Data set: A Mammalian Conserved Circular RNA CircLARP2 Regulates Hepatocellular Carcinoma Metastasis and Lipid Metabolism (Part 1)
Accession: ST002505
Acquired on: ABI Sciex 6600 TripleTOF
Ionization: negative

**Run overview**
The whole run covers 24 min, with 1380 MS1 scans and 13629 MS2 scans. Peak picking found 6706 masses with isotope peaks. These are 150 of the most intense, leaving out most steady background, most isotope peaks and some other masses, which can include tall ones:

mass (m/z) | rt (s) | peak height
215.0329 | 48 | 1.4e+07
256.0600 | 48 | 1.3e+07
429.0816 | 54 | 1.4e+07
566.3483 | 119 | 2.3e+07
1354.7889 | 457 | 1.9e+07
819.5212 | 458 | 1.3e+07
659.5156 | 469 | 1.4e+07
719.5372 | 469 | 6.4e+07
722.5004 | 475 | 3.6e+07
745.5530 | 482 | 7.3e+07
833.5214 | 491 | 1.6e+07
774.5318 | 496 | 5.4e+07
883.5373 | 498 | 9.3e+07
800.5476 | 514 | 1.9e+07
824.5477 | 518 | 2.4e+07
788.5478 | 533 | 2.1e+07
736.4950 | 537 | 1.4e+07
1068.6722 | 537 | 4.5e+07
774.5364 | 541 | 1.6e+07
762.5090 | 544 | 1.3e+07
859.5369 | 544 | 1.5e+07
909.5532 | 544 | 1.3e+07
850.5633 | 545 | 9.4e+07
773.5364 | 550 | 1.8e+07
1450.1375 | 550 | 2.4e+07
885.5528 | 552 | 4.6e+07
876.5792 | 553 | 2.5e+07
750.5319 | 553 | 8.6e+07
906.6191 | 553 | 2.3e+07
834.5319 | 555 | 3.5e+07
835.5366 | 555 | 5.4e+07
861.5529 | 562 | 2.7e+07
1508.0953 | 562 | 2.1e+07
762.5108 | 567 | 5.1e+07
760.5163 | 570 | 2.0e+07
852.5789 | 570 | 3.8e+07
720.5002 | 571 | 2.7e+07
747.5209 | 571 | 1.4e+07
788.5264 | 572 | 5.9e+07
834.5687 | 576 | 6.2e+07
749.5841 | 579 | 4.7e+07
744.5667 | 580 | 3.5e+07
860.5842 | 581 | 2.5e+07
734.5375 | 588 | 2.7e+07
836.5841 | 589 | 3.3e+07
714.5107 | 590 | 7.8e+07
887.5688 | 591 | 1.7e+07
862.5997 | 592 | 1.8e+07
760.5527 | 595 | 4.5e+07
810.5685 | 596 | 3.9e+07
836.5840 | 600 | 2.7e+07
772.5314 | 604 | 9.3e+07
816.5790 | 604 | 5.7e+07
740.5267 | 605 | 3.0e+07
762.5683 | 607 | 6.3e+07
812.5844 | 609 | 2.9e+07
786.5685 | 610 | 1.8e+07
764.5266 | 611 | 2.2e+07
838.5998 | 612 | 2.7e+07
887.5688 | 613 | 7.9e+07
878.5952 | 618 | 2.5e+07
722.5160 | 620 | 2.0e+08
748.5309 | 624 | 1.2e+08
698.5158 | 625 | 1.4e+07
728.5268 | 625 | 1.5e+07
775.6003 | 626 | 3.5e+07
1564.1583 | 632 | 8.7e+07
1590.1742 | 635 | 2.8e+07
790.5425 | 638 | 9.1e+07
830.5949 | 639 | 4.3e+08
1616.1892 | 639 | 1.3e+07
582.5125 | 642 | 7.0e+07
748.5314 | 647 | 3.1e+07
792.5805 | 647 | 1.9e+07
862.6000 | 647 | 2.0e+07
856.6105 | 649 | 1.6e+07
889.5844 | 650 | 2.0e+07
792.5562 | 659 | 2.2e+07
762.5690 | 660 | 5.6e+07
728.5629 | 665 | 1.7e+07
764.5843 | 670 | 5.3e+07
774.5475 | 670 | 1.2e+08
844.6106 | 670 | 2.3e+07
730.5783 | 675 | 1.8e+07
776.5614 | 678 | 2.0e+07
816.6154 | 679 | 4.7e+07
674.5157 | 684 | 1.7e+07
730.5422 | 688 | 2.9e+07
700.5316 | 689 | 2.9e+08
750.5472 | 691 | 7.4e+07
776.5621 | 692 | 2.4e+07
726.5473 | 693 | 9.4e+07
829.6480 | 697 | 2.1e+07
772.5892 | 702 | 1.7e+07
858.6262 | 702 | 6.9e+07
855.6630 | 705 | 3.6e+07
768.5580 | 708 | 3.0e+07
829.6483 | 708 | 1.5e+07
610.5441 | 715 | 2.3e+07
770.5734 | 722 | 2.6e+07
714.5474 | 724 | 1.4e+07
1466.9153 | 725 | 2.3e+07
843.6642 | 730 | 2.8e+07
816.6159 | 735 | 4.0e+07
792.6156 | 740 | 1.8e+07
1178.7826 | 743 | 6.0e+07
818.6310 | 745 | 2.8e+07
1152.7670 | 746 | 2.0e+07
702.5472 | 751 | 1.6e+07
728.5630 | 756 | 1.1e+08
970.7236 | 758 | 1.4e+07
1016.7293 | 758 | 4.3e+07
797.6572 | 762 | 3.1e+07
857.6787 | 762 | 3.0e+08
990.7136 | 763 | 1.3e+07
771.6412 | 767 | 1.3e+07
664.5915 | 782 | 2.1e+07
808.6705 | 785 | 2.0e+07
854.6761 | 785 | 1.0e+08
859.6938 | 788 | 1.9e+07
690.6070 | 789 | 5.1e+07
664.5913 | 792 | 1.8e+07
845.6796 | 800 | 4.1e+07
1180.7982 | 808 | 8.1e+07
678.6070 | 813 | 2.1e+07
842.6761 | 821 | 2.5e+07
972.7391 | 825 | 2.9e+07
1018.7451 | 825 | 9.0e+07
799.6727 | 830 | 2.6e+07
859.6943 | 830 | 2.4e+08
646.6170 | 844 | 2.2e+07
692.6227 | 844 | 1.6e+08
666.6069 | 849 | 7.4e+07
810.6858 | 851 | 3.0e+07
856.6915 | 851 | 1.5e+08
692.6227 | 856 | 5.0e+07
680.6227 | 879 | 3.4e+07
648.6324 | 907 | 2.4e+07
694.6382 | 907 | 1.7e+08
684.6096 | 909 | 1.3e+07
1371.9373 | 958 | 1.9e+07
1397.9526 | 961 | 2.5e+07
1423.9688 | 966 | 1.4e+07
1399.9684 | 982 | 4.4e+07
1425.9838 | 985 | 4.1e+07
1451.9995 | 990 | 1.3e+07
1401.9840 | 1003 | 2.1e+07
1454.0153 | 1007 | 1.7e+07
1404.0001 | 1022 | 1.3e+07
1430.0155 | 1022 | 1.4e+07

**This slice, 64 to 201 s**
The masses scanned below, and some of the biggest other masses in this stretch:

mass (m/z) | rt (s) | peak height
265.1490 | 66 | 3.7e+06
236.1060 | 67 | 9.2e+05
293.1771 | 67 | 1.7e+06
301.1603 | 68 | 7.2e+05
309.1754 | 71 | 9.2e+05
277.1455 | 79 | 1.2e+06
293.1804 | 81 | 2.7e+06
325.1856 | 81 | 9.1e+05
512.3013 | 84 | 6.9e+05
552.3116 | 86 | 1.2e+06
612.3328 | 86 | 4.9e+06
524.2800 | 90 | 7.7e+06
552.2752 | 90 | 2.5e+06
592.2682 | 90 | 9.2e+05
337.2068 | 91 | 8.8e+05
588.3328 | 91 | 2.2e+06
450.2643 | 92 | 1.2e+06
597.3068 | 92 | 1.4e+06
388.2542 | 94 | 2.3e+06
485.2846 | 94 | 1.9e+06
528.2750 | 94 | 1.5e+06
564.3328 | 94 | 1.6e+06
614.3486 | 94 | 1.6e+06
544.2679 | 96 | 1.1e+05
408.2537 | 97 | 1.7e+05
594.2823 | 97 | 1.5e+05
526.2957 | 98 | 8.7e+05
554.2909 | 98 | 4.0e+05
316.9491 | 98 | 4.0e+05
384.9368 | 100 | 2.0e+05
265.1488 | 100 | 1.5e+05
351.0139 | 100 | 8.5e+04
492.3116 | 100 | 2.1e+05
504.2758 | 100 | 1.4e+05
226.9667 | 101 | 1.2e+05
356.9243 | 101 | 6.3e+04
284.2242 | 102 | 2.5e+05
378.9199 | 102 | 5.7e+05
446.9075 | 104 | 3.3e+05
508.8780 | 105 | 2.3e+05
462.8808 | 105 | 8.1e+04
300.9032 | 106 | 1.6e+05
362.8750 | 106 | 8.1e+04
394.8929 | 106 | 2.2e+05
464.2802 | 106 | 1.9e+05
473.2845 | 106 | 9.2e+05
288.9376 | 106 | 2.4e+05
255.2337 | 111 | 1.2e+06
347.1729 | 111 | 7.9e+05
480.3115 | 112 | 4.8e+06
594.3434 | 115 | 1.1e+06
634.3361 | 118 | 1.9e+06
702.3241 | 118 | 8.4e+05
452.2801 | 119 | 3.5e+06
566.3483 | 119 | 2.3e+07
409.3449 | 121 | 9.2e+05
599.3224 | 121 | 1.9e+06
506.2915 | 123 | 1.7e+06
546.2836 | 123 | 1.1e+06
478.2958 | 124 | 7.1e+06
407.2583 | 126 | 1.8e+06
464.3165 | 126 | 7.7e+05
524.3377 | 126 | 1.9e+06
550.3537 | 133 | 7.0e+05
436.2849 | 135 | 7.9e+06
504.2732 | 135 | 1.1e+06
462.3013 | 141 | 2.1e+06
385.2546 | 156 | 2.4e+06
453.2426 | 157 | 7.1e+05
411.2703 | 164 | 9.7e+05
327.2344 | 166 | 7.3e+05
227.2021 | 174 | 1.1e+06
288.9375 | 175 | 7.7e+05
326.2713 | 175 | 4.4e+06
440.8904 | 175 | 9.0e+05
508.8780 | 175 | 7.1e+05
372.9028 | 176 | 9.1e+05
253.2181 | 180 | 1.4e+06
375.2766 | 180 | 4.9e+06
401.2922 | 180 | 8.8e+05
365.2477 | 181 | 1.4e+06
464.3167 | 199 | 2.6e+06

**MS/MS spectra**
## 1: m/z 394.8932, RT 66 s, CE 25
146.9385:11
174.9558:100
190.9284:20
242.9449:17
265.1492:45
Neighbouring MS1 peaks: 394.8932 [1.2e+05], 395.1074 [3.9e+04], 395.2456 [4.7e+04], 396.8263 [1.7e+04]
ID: Reads as inorganic or metal-containing ion. Estimated probability 0.80.

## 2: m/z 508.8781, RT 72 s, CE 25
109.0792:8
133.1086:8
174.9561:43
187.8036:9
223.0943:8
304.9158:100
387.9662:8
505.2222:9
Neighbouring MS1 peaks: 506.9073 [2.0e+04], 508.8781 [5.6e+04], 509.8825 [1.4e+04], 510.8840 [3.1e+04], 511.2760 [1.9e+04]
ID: Reads as inorganic or metal-containing ion. Estimated probability 0.65.

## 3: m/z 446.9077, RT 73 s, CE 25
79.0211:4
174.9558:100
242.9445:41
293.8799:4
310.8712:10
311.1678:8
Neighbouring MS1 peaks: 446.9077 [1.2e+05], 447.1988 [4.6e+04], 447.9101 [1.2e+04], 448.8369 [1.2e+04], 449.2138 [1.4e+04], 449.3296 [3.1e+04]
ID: Reads as inorganic or metal-containing ion. Estimated probability 0.80.

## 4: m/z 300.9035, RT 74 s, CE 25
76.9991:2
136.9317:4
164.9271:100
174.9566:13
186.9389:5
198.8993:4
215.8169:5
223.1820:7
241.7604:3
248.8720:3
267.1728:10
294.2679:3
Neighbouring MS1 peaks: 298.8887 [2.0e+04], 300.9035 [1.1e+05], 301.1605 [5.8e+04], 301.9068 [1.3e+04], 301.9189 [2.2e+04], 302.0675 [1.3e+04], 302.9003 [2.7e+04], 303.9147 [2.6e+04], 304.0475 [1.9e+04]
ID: Reads as inorganic or metal-containing ion. Estimated probability 0.80.

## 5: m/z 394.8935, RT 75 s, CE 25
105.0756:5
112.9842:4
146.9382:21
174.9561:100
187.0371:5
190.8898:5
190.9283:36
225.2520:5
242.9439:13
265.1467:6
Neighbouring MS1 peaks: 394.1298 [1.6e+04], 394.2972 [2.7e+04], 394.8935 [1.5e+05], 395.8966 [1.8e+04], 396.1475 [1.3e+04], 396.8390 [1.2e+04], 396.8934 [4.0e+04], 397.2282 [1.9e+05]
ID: Reads as inorganic or metal-containing ion. Estimated probability 0.80.

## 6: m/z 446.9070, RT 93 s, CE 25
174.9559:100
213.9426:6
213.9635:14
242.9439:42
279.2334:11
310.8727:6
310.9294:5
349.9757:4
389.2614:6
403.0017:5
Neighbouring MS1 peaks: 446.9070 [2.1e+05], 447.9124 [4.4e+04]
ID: Reads as inorganic or metal-containing ion. Estimated probability 0.80.

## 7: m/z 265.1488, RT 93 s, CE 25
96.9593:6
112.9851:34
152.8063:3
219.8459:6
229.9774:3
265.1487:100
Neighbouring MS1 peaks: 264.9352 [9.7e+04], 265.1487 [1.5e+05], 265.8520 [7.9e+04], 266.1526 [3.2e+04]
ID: Best ion formula, uncertain: C12H25O4S-.

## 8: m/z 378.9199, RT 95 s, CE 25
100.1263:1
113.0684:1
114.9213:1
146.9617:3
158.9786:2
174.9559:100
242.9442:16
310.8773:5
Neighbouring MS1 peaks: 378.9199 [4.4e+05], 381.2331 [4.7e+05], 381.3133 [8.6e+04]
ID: Reads as inorganic or metal-containing ion. Estimated probability 0.80.

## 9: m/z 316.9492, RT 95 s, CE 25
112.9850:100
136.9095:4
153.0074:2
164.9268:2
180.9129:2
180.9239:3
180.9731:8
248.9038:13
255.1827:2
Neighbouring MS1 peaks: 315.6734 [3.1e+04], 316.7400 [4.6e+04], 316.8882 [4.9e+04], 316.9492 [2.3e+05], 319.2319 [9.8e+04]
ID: Reads as inorganic or metal-containing ion. Estimated probability 0.80.

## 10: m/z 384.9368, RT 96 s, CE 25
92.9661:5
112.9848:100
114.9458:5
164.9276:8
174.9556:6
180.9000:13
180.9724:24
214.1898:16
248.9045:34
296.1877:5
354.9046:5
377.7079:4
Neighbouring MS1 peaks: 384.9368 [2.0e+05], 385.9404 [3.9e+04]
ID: Reads as inorganic or metal-containing ion. Estimated probability 0.80.

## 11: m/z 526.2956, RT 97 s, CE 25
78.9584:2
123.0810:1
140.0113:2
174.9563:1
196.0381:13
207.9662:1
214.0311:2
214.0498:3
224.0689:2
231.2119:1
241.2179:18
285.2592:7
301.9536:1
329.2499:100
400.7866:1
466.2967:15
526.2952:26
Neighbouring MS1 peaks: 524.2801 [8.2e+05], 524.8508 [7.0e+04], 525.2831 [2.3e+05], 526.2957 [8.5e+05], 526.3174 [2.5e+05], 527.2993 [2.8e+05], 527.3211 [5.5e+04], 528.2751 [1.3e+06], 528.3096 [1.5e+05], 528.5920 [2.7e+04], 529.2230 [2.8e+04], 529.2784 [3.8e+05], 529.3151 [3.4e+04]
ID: lysophosphatidylethanolamine; LPE 22:5; C27H46NO7P; [M-H]-. The chain is known only by its carbons and double bonds.
Peak assignments:
  196.0381: C5H11NO5P-
  241.2179: C15H29O2-
  285.2592: C21H33-
  329.2499: C22H33O2-
  526.2952: C27H45NO7P- (precursor)

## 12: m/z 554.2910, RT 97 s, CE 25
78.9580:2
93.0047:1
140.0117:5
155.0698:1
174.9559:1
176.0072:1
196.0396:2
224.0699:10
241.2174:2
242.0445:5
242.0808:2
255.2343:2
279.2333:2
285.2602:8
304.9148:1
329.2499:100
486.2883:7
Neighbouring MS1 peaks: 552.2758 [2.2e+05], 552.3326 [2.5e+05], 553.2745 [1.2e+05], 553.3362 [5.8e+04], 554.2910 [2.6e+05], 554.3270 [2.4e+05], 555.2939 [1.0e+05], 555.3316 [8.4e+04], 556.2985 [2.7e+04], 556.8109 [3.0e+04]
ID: Best ion formula, uncertain: C28H45NO8P-.
Peak assignments:
  140.0117: C2H7NO4P-
  224.0699: C7H15NO5P-
  242.0445: C6H13NO7P-
  285.2602: C21H33-
  329.2499: C22H33O2-

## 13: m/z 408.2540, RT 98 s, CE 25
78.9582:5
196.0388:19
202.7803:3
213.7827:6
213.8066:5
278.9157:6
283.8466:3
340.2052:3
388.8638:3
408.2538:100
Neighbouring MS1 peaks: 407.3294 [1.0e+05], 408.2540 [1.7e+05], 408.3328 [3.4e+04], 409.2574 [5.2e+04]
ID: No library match. Candidate ion formulas, none certain: C19H39NO6P-, score 0.14.

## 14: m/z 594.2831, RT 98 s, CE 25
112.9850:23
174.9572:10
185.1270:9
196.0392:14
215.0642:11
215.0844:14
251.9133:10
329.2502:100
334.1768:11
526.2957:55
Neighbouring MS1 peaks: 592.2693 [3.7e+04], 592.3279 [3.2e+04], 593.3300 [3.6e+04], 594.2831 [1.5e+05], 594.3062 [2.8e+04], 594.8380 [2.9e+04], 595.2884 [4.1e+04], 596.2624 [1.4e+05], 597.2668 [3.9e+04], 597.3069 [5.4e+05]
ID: Comes out with scan 11, and the two masses fit one molecule, C27H46NO7P, as [M-H]- there and [M-H+HCOONa]- here. A weak lead: LPE 22:5, C27H46NO7P, [M-H+HCOONa]-. Another ion of the same compound would help confirm this. Estimated probability 0.61.
Peak assignments:
  112.9850: C2H2NaO4-
  329.2502: C22H33O2-
  334.1768: C13H30NNaO5P-
  526.2957: C27H45NO7P- (loss of CHNaO2)

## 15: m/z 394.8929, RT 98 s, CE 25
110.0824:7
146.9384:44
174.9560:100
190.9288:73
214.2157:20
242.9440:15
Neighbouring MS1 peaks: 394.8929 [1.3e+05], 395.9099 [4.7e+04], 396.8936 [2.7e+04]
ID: Reads as inorganic or metal-containing ion. Estimated probability 0.80.

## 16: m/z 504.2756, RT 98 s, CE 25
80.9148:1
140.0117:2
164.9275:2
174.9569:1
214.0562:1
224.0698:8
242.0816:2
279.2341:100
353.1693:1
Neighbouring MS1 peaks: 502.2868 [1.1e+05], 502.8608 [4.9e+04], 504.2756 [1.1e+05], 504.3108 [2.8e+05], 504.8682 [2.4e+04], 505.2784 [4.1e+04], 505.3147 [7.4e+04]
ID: C24H43NO8P-; most likely C24H44NO8P as [M-H]-. No structure assigned. This scan alone may not settle the call. Estimated probability 0.71. The spectrum may be mixed.
Peak assignments:
  224.0698: C7H15NO5P-
  279.2341: C18H31O2-

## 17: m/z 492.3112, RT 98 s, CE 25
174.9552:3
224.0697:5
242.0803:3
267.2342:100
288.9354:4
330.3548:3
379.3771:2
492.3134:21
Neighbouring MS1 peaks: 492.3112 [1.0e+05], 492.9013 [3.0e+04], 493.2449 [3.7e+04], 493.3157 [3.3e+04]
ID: C24H47NO7P-; most likely C24H48NO7P as [M-H]-. No structure assigned. Estimated probability 0.73. Likely class: Glycerophospholipids.
Possible structures for C24H48NO7P [M-H]- (probability):
  CCCCCCCC=CCCCCCCCC(=O)OCC(O)COP(=O)(O)OCCN(C)C (in silico): 10%
  CCCCCCC1CC1CCCCCCCC(=O)OCC(O)COP(=O)(O)OCCN(C)C (in silico): 5%
  not listed: 85%
Peak assignments:
  224.0697: C7H15NO5P-
  267.2342: C17H31O2-
  492.3134: C24H47NO7P- (precursor)

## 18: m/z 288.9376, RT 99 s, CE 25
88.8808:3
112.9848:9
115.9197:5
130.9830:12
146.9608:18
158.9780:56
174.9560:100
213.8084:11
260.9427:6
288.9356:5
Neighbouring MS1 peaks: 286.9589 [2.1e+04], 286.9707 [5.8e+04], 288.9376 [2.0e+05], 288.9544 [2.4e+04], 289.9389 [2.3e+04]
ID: Reads as inorganic or metal-containing ion. Estimated probability 0.80.

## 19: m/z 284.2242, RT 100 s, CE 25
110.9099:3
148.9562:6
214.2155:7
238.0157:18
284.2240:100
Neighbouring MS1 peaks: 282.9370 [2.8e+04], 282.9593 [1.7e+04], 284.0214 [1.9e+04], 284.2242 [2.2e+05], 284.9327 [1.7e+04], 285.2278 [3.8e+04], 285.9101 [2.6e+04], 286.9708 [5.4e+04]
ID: Best ion formula, uncertain: C16H30NO3-.

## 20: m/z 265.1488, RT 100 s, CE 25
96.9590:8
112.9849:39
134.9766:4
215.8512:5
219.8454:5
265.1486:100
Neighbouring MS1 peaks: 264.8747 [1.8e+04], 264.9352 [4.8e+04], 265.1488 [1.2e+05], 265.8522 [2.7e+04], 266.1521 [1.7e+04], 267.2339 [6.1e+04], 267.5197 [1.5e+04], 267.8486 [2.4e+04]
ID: Best ion formula, uncertain: C12H25O4S-.

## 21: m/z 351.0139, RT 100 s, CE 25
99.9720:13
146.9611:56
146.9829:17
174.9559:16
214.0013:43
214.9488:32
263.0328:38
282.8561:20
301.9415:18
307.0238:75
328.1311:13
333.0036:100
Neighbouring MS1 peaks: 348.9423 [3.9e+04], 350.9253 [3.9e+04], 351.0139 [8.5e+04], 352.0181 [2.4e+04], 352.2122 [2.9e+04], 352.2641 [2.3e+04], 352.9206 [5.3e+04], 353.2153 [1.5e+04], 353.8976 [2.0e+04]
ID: Ion formula C16H8NaO8-; adduct and structure open. Another ion of the same compound would help confirm this. Much of the strong signal is not assigned to this ion.

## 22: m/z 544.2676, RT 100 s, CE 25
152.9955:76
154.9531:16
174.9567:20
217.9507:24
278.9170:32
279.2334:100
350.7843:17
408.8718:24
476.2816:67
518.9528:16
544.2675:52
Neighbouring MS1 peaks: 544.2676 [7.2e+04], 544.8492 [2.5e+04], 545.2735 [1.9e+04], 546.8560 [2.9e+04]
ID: Likely the lipid LPE 18:2 (C23H44NO7P, [M-H+HCOONa]-). Another ion of the same compound would help confirm this. Estimated probability 0.76.
Peak assignments:
  279.2334: C18H31O2-
  544.2675: C24H44NNaO9P- (precursor)

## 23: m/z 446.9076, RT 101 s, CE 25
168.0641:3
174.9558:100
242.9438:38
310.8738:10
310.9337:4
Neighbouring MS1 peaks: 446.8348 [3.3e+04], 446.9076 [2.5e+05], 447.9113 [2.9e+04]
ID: Reads as inorganic or metal-containing ion. Estimated probability 0.80.

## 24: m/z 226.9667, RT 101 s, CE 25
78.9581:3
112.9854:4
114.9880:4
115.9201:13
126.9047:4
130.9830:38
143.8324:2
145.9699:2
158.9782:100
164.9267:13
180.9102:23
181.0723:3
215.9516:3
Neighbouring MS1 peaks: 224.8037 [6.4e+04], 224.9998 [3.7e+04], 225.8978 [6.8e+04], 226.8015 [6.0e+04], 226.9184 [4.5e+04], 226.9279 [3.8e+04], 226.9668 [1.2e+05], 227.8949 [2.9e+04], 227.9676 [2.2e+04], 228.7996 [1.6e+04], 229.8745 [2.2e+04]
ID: Reads as inorganic or metal-containing ion. Estimated probability 0.80. The spectrum may be mixed.

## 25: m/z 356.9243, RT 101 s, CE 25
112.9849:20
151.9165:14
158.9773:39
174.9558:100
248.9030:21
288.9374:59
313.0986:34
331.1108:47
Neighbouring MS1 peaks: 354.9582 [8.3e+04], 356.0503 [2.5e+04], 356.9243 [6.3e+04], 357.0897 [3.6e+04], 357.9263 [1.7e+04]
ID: Reads as inorganic or metal-containing ion. Estimated probability 0.80.

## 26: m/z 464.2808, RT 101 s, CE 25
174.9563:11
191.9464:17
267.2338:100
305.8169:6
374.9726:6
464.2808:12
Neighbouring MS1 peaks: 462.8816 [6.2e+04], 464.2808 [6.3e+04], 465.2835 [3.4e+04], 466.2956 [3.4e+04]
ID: A weak lead: LPE 17:1, C22H44NO7P, [M-H]-. Estimated probability 0.55.
Peak assignments:
  267.2338: C17H31O2-
  464.2808: C22H43NO7P- (precursor)

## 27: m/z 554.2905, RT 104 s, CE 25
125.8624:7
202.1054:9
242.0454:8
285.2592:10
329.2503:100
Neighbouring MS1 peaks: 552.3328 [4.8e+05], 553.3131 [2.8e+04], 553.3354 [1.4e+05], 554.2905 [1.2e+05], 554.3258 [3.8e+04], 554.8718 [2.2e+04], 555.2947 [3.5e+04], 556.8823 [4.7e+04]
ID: Best ion formula, uncertain: C28H45NO8P-.
Peak assignments:
  285.2592: C21H33-
  329.2503: C22H33O2-

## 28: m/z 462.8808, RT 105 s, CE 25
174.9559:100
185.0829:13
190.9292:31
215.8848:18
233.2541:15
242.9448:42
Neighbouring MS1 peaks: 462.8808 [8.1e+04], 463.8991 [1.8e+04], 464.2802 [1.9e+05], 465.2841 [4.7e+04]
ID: Reads as inorganic or metal-containing ion. Estimated probability 0.80.

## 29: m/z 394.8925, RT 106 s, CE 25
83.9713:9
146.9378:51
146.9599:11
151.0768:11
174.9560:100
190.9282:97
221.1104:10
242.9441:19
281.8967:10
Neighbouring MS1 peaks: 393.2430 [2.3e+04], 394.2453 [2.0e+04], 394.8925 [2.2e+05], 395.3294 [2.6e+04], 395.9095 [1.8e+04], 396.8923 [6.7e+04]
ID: Reads as inorganic or metal-containing ion. Estimated probability 0.80.

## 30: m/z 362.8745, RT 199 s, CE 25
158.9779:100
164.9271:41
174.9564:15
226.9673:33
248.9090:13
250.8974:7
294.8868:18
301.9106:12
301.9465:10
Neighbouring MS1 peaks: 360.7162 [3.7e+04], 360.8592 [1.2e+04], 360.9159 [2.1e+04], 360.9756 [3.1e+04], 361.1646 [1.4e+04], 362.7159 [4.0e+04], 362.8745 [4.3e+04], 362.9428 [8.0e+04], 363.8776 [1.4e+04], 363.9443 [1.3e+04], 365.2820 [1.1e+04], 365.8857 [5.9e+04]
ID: Reads as inorganic or metal-containing ion. Estimated probability 0.80. The spectrum may be mixed.

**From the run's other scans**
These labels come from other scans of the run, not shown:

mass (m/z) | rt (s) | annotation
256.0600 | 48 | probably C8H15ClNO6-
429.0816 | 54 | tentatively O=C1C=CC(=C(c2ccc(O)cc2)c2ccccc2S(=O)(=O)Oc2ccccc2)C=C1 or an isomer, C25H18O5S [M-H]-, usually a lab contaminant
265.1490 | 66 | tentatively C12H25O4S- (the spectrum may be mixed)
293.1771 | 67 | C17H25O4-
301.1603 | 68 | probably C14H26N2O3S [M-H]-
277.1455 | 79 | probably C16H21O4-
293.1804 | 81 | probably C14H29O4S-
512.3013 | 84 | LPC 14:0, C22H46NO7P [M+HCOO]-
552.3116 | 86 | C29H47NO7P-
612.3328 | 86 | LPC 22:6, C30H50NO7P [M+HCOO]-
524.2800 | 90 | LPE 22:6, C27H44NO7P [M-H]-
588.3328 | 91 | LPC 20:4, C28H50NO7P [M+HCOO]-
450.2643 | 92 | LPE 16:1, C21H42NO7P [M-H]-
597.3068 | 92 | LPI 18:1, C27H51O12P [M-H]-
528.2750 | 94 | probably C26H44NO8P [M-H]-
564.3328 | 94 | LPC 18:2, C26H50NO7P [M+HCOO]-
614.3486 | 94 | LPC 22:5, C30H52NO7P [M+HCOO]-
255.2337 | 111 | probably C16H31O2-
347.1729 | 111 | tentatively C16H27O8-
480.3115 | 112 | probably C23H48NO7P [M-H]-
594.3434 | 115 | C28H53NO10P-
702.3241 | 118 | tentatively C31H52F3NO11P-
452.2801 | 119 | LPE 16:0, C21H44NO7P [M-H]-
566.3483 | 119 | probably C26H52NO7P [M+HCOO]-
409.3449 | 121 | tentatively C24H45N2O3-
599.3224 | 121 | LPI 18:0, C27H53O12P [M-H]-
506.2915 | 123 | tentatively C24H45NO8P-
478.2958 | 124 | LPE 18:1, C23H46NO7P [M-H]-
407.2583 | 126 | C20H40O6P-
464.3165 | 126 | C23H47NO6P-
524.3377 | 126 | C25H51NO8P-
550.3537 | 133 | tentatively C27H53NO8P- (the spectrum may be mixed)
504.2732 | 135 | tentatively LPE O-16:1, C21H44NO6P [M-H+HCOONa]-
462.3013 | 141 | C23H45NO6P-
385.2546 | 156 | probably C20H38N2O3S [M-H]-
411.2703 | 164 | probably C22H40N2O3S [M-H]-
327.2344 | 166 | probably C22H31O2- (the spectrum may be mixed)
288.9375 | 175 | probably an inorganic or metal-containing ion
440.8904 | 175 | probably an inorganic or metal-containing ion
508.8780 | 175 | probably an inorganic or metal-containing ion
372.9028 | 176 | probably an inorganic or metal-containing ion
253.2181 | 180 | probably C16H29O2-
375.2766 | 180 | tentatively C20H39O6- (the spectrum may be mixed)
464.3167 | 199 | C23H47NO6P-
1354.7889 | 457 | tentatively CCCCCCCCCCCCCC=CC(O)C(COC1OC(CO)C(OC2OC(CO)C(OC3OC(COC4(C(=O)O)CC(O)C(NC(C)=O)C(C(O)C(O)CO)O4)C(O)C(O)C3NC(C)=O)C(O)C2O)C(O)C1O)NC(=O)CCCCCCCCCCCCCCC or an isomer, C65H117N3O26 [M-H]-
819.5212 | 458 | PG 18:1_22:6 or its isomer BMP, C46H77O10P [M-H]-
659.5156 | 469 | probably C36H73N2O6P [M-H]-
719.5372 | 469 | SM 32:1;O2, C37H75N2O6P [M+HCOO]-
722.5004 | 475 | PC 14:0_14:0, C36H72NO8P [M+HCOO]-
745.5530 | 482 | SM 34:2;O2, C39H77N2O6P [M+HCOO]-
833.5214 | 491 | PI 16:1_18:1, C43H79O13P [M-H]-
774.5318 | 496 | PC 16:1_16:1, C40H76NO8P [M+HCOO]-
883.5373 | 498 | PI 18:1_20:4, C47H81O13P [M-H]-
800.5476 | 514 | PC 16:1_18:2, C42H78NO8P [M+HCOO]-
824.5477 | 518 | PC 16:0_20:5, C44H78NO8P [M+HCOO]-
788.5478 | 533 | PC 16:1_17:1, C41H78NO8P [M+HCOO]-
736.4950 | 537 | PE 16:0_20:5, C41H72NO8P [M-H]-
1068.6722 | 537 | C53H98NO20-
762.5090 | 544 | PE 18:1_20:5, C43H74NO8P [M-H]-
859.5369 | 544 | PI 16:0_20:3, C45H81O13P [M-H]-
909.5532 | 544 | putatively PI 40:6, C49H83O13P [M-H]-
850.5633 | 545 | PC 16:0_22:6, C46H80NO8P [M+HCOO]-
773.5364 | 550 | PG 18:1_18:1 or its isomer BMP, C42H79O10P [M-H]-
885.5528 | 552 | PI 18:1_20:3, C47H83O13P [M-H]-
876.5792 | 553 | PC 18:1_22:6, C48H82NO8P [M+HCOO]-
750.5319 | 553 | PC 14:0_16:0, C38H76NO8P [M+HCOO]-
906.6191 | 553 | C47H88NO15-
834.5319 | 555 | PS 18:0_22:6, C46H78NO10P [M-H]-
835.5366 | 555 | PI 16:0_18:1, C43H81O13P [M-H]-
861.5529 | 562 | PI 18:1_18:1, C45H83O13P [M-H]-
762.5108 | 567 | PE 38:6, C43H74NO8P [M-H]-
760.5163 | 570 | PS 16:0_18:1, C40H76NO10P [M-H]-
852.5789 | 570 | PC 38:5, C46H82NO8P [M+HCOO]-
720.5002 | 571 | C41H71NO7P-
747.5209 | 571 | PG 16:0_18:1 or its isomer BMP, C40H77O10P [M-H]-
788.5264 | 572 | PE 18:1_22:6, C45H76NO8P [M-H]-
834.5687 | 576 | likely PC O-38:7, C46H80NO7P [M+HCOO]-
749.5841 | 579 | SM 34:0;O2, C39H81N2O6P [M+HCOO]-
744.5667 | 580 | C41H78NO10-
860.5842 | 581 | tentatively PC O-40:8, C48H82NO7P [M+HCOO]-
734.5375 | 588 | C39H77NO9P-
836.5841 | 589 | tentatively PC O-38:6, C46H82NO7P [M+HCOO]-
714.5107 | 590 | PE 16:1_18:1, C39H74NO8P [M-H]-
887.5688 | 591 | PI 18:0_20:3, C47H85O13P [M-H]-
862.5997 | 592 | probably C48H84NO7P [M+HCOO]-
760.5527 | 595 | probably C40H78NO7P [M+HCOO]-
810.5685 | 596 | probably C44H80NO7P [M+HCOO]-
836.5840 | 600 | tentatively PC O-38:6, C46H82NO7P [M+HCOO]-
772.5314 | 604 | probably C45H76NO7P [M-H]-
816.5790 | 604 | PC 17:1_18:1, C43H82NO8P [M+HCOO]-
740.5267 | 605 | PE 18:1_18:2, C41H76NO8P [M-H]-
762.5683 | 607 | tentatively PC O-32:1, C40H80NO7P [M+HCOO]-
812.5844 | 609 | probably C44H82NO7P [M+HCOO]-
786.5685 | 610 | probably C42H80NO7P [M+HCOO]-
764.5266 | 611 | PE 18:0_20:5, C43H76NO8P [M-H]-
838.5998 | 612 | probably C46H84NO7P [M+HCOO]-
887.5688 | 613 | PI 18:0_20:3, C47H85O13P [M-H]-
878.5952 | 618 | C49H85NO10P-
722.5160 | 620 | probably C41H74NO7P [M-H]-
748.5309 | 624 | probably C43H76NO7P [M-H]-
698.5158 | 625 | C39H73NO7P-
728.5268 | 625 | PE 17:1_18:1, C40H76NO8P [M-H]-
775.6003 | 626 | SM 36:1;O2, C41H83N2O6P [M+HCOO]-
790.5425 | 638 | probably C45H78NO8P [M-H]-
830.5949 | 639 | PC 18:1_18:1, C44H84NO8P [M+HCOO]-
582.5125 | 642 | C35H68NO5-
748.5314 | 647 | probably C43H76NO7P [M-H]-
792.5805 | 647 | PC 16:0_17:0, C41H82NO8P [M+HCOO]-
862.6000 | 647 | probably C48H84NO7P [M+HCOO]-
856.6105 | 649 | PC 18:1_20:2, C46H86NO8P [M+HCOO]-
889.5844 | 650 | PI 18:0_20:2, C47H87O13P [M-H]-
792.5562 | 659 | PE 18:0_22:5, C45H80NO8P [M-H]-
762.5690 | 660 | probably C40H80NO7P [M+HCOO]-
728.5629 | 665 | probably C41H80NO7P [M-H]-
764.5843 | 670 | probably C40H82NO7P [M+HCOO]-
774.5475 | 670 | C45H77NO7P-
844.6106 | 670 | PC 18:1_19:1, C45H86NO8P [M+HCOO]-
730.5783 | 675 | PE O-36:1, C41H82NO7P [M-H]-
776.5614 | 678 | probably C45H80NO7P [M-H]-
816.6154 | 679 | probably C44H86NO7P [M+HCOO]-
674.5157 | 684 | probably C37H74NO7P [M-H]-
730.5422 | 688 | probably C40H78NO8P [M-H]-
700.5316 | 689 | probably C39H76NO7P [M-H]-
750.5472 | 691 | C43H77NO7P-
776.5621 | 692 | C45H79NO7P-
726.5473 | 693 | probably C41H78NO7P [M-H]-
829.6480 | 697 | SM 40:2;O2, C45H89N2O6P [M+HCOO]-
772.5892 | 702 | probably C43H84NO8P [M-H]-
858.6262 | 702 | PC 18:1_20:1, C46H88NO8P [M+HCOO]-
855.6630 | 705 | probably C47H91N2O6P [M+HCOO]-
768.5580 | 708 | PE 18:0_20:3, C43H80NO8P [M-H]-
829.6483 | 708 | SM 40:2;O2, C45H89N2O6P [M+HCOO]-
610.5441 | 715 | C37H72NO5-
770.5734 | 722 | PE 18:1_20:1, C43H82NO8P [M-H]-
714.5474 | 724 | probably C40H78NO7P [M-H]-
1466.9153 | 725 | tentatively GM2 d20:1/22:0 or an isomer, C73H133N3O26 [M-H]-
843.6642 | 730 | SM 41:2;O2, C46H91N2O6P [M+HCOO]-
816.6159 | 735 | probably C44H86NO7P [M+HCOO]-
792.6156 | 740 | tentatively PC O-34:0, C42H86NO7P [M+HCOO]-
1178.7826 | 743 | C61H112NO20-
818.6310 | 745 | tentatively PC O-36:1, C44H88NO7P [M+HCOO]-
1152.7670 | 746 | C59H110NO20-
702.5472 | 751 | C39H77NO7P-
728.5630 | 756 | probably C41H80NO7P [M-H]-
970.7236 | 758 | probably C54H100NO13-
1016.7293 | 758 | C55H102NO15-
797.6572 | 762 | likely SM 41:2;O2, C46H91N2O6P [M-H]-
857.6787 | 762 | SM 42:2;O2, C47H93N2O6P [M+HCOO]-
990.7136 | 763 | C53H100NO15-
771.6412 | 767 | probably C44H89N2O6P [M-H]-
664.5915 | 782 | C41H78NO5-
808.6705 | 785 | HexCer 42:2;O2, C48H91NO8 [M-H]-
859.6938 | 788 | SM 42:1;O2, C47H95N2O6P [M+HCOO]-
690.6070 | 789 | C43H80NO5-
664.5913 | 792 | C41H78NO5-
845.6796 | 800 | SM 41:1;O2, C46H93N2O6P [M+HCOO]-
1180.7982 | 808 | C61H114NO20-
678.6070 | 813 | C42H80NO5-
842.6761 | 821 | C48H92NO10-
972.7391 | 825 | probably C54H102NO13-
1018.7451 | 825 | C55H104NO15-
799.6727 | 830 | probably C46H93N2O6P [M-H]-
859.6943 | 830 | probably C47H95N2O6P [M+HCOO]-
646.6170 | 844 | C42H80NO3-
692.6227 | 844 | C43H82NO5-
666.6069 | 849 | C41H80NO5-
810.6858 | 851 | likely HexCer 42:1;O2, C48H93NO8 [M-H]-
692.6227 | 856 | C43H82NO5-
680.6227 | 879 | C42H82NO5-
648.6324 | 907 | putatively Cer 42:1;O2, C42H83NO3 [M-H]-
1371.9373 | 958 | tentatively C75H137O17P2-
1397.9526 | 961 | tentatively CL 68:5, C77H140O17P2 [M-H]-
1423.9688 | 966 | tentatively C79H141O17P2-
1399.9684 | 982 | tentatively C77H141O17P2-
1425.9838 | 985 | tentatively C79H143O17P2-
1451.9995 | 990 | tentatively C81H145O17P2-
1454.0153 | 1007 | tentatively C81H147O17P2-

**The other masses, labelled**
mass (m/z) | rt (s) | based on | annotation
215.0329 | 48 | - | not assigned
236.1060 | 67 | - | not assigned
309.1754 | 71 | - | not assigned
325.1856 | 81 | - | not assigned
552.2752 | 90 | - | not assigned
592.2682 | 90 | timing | probably [M-H+HCOONa]- of the molecule that gives 524.2800 (LPE 22:6)
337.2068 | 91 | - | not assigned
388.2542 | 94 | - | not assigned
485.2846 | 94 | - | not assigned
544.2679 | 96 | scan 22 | likely LPE 18:2, C23H44NO7P [M-H+HCOONa]-
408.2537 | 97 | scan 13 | not assigned
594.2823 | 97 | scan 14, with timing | probably [M-H+HCOONa]- of the molecule that gives 526.2957 (LPE 22:5)
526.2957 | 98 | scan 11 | LPE 22:5, C27H46NO7P [M-H]-
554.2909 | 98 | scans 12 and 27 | tentatively C28H45NO8P-
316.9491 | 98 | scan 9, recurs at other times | probably an inorganic or metal-containing ion (perhaps background, or a peak's tail)
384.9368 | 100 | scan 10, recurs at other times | probably an inorganic or metal-containing ion (perhaps background, or a peak's tail)
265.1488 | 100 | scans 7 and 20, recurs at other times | tentatively C12H25O4S- (perhaps background, or a peak's tail)
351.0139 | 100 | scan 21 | probably C16H8NaO8- (the spectrum may be mixed)
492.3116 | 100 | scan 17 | probably C24H48NO7P [M-H]-
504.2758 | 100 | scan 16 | probably C24H44NO8P [M-H]- (the spectrum may be mixed)
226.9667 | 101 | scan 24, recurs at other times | probably an inorganic or metal-containing ion (perhaps background, or a peak's tail)
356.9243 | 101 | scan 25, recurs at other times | probably an inorganic or metal-containing ion (perhaps background, or a peak's tail)
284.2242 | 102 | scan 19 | tentatively C16H30NO3-
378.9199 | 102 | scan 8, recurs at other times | probably an inorganic or metal-containing ion (perhaps background, or a peak's tail)
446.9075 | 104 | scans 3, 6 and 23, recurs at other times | probably an inorganic or metal-containing ion (perhaps background, or a peak's tail)
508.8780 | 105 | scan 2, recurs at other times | probably an inorganic or metal-containing ion (perhaps background, or a peak's tail)
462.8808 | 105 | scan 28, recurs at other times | probably an inorganic or metal-containing ion (perhaps background, or a peak's tail)
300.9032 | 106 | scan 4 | probably an inorganic or metal-containing ion
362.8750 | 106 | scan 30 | probably an inorganic or metal-containing ion
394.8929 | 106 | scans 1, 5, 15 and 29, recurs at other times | probably an inorganic or metal-containing ion (perhaps background, or a peak's tail)
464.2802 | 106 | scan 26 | tentatively LPE 17:1, C22H44NO7P [M-H]-, often an added standard
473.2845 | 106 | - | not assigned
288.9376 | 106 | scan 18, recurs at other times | probably an inorganic or metal-containing ion (perhaps background, or a peak's tail)
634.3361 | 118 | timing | probably [M+HCOO+HCOONa]- of the molecule that gives 566.3483 (C26H52NO7P)
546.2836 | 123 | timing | probably [M-H+HCOONa]- of the molecule that gives 478.2958 (LPE 18:1)
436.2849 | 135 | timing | probably [M-H]- of the molecule that gives 504.2732 (tentatively LPE O-16:1)
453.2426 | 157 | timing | probably [M-H+HCOONa]- of the molecule that gives 385.2546 (C20H38N2O3S)
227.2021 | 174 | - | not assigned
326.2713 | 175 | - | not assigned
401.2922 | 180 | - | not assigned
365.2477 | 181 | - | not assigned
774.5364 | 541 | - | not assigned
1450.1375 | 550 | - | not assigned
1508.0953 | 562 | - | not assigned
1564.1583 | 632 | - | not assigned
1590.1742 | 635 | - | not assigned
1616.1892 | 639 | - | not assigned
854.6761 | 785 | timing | probably [M+HCOO]- of the molecule that gives 808.6705 (HexCer 42:2;O2)
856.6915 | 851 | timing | probably [M+HCOO]- of the molecule that gives 810.6858 (likely HexCer 42:1;O2)
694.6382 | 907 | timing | probably [M+HCOO]- of the molecule that gives 648.6324 (putatively Cer 42:1;O2)
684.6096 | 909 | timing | probably [M+Cl]- of the molecule that gives 648.6324 (putatively Cer 42:1;O2)
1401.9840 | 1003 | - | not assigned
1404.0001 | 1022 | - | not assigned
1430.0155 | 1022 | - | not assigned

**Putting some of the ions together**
- At 90 s, 2 masses probably come from one molecule, LPE 22:6 (C27H44NO7P): 524.2800 [M-H]- and 592.2682 [M-H+HCOONa]-.
- At 98 s, 2 masses probably come from one molecule, LPE 22:5 (C27H46NO7P): 526.2957 [M-H]- and 594.2823 [M-H+HCOONa]-.
- At 119 s, 2 masses probably come from one molecule, C26H52NO7P: 566.3483 [M+HCOO]- and 634.3361 [M+HCOO+HCOONa]-.
- At 124 s, 2 masses probably come from one molecule, LPE 18:1 (C23H46NO7P): 478.2958 [M-H]- and 546.2836 [M-H+HCOONa]-.
- At 135 s, 2 masses probably come from one molecule, tentatively LPE O-16:1 (C21H44NO6P): 504.2732 [M-H+HCOONa]- and 436.2849 [M-H]-.
- At 156 s, 2 masses probably come from one molecule, C20H38N2O3S: 385.2546 [M-H]- and 453.2426 [M-H+HCOONa]-.
- At 785 s, 2 masses probably come from one molecule, HexCer 42:2;O2 (C48H91NO8): 808.6705 [M-H]- and 854.6761 [M+HCOO]-.
- At 851 s, 2 masses probably come from one molecule, likely HexCer 42:1;O2 (C48H93NO8): 810.6858 [M-H]- and 856.6915 [M+HCOO]-.
- At 907 s, 3 masses probably come from one molecule, putatively Cer 42:1;O2 (C42H83NO3): 648.6324 [M-H]-, 694.6382 [M+HCOO]- and 684.6096 [M+Cl]-.